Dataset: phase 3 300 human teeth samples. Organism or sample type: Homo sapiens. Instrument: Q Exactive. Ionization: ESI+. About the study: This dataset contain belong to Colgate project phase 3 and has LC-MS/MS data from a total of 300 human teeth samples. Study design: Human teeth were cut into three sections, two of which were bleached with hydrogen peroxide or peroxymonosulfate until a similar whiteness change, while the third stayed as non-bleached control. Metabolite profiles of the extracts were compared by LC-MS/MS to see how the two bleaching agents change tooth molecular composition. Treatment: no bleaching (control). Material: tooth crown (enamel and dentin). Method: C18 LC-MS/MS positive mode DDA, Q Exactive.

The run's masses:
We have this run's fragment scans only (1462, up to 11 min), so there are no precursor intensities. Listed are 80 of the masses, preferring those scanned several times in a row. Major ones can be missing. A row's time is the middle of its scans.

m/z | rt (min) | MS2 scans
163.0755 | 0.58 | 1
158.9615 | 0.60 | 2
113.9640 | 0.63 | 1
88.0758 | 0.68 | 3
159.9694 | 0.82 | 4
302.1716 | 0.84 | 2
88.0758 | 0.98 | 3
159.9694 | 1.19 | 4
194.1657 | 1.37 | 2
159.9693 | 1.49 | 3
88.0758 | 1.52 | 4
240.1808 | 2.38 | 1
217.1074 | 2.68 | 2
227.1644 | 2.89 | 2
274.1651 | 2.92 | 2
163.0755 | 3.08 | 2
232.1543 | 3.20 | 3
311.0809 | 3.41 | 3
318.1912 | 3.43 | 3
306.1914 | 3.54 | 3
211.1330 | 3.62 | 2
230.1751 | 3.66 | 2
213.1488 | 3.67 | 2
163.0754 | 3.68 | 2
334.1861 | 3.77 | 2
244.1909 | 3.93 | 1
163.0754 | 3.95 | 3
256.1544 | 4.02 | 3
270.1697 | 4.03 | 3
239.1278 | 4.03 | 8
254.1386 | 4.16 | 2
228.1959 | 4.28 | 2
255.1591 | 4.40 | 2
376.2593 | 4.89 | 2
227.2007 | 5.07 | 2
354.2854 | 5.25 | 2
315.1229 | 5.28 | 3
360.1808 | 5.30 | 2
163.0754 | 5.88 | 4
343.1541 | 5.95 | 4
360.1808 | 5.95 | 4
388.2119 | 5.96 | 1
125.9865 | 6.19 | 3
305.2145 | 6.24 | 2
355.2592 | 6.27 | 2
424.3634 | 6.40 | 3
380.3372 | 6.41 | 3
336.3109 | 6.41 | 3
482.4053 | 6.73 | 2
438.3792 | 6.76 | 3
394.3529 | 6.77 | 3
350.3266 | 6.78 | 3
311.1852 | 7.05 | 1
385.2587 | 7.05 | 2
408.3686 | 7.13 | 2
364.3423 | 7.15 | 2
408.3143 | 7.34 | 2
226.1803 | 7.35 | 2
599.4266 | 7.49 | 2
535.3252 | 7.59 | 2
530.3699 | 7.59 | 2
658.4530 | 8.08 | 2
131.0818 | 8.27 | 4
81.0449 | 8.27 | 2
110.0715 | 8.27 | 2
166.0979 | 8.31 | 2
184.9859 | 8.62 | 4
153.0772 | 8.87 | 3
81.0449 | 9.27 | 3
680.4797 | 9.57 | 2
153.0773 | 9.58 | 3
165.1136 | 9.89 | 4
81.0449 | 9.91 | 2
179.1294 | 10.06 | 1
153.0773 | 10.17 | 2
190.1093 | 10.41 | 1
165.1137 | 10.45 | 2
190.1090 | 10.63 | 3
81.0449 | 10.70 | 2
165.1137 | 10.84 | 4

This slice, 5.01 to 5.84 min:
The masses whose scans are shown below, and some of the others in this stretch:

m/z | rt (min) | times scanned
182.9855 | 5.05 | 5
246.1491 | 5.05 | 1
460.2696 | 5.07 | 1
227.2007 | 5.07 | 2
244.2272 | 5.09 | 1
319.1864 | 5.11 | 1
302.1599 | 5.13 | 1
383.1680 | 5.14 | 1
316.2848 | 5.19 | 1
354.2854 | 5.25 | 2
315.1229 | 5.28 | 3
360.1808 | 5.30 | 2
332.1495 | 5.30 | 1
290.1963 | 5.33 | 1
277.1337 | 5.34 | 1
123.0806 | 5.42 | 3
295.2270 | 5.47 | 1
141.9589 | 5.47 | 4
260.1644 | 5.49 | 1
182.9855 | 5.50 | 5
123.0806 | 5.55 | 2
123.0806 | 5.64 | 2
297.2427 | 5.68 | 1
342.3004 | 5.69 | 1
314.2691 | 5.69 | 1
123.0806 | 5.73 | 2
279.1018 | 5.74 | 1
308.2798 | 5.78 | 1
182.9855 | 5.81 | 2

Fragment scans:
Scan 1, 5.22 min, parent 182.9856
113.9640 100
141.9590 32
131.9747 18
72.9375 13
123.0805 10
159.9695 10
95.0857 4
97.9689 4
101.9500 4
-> Likely inorganic or metal-containing ion. Estimated probability 0.80.

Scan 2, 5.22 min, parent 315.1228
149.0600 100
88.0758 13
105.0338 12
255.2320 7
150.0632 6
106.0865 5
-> [M+H]+ of C18H18O5, probably Diethylene glycol dibenzoate, O=C(OCCOCCOC(=O)c1ccccc1)c1ccccc1. Estimated probability 0.82.
Annotated peaks: m/z 149.0600 C9H9O2+ (*CCOC(=O)c1ccccc1); m/z 105.0338 C7H5O+ benzoyl
Candidates for C18H18O5 [M+H]+, with the chance of each: Diethylene glycol dibenzoate, O=C(OCCOCCOC(=O)c1ccccc1)c1ccccc1: 82%; not listed: 18%

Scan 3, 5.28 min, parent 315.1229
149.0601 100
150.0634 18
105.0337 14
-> [M+H]+ of C18H18O5, probably Diethylene glycol dibenzoate, O=C(OCCOCCOC(=O)c1ccccc1)c1ccccc1. Estimated probability 0.84.
Annotated peaks: m/z 149.0601 C9H9O2+ (*CCOC(=O)c1ccccc1); m/z 105.0337 C7H5O+ benzoyl
Candidates for C18H18O5 [M+H]+, with the chance of each: Diethylene glycol dibenzoate, O=C(OCCOCCOC(=O)c1ccccc1)c1ccccc1: 84%; not listed: 16%

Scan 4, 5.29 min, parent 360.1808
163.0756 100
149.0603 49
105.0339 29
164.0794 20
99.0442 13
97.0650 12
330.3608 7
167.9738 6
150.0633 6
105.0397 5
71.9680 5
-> [M+NH4]+ of C20H22O5; probably Di(propylene glycol) dibenzoate, CC(COCC(C)OC(=O)c1ccccc1)OC(=O)c1ccccc1 or a near isomer. Estimated probability 0.74. Class: Benzene and substituted derivatives.
Annotated peaks: m/z 163.0756 C10H11O2+ (C10H15NO3 lost); m/z 149.0603 C9H9O2+; m/z 105.0339 C7H5O+; m/z 99.0442 C5H7O2+; m/z 97.0650 C6H9O+
Candidates for C20H22O5 [M+NH4]+, with the chance of each: Di(propylene glycol) dibenzoate, CC(COCC(C)OC(=O)c1ccccc1)OC(=O)c1ccccc1: 29%; 2-(2-benzoyloxypropoxy)propyl benzoate, CC(COC(=O)c1ccccc1)OCC(C)OC(=O)c1ccccc1: 11%; 2-(1-benzoyloxypropan-2-yloxy)propyl benzoate, CC(COC(=O)c1ccccc1)OC(C)COC(=O)c1ccccc1: 4%; 3-(3-benzoyloxypropoxy)propyl benzoate, O=C(OCCCOCCCOC(=O)c1ccccc1)c1ccccc1: 4%; not listed: 52%

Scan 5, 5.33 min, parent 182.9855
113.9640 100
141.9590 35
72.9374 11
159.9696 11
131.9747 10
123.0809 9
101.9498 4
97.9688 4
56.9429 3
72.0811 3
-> Likely inorganic or metal-containing ion. Estimated probability 0.80.

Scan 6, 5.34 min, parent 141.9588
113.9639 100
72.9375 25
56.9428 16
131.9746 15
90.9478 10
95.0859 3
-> Likely inorganic or metal-containing ion. Estimated probability 0.80.

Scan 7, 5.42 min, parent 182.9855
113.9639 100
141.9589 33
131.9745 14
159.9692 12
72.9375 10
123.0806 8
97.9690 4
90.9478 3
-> Likely inorganic or metal-containing ion. Estimated probability 0.80.

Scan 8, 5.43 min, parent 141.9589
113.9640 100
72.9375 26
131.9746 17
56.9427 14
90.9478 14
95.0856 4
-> Likely inorganic or metal-containing ion. Estimated probability 0.80.

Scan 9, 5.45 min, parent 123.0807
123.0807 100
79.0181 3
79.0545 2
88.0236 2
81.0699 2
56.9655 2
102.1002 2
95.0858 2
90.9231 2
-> C8H11O+; most likely C8H10O as [M+H]+. No structure assigned. Estimated probability 0.75.
Annotated peaks: m/z 123.0807 C8H11O+ precursor; m/z 95.0858 C7H11+ (CO lost); m/z 81.0699 C6H9+ (C2H2O lost); m/z 79.0545 C6H7+ (C2H4O lost); m/z 79.0181 C5H3O+ (C3H8 lost)
Candidates for C8H10O [M+H]+, with the chance of each: 6-methylbicyclo[2.2.1]hept-5-en-2-one, CC1=CC2CC(=O)C1C2: 5%; 2-Phenylethanol, OCCc1ccccc1: 4%; 6-methylidenebicyclo[2.2.1]hept-2-en-1-ol, C=C1CC2C=CC1(O)C2 (in silico): 3%; not listed: 88%

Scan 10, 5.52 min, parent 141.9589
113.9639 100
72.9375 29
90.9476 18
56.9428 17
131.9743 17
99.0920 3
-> Likely inorganic or metal-containing ion. Estimated probability 0.80.

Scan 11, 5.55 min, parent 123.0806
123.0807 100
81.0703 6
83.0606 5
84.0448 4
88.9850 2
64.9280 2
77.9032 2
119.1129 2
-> Best ion formula, uncertain: C8H11O+.

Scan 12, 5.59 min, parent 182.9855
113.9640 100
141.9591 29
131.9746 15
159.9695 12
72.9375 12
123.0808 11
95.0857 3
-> Likely inorganic or metal-containing ion. Estimated probability 0.80.

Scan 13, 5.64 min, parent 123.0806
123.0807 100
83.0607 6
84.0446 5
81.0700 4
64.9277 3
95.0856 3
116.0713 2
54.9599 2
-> Best ion formula, uncertain: C8H11O+. A better scan would help confirm this.

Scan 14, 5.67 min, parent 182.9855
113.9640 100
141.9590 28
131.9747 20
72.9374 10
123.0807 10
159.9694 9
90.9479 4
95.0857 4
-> Likely inorganic or metal-containing ion. Estimated probability 0.80.

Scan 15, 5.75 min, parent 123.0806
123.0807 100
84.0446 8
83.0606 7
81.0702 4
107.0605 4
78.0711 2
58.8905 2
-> Ion formula C8H11O+; adduct and structure open. A better scan would help confirm this.

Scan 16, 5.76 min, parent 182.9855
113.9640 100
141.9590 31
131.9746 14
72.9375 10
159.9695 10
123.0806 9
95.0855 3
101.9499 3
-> Likely inorganic or metal-containing ion. Estimated probability 0.80.

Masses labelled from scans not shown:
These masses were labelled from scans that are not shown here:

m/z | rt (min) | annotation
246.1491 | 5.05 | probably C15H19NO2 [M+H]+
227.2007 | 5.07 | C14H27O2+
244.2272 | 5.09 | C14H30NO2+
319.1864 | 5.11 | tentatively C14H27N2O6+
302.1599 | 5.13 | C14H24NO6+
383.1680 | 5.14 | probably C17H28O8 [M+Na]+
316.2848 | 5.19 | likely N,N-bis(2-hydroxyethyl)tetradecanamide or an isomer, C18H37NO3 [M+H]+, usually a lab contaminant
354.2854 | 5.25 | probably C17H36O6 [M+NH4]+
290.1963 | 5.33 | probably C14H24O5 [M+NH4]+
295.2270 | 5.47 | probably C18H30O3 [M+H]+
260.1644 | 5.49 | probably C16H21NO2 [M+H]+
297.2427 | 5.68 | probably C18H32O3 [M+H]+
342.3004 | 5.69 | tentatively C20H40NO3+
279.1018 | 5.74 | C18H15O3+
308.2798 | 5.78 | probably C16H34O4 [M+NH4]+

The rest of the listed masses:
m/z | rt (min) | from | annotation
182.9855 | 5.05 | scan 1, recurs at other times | probably an inorganic or metal-containing ion (perhaps background, or a peak's tail)
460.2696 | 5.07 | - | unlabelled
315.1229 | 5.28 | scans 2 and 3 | likely Diethylene glycol dibenzoate, C18H18O5 [M+H]+, usually a lab contaminant
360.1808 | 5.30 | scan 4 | likely Di(propylene glycol) dibenzoate or an isomer, C20H22O5 [M+NH4]+, usually a lab contaminant
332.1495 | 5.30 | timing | probably [M+NH4]+ of the molecule that gives 315.1229 (likely Diethylene glycol dibenzoate), usually a lab contaminant
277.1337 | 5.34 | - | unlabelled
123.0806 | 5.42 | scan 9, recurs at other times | probably C8H10O [M+H]+ (perhaps background, or a peak's tail)
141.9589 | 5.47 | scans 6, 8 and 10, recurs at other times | probably an inorganic or metal-containing ion (perhaps background, or a peak's tail)
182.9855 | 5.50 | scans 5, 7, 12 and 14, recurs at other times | probably an inorganic or metal-containing ion (perhaps background, or a peak's tail)
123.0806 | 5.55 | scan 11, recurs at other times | tentatively C8H11O+ (perhaps background, or a peak's tail)
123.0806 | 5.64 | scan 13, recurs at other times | tentatively C8H11O+ (perhaps background, or a peak's tail)
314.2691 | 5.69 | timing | probably [M+NH4]+ of the molecule that gives 297.2427 (C18H32O3)
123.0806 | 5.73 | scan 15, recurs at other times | probably C8H11O+ (perhaps background, or a peak's tail)
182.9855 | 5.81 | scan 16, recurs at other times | probably an inorganic or metal-containing ion (perhaps background, or a peak's tail)

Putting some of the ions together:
- At 5.28 min, 2 masses probably come from one molecule, likely Diethylene glycol dibenzoate (C18H18O5), usually a lab contaminant: 315.1229 [M+H]+ and 332.1495 [M+NH4]+.
- At 5.68 min, 2 masses probably come from one molecule, C18H32O3: 297.2427 [M+H]+ and 314.2691 [M+NH4]+.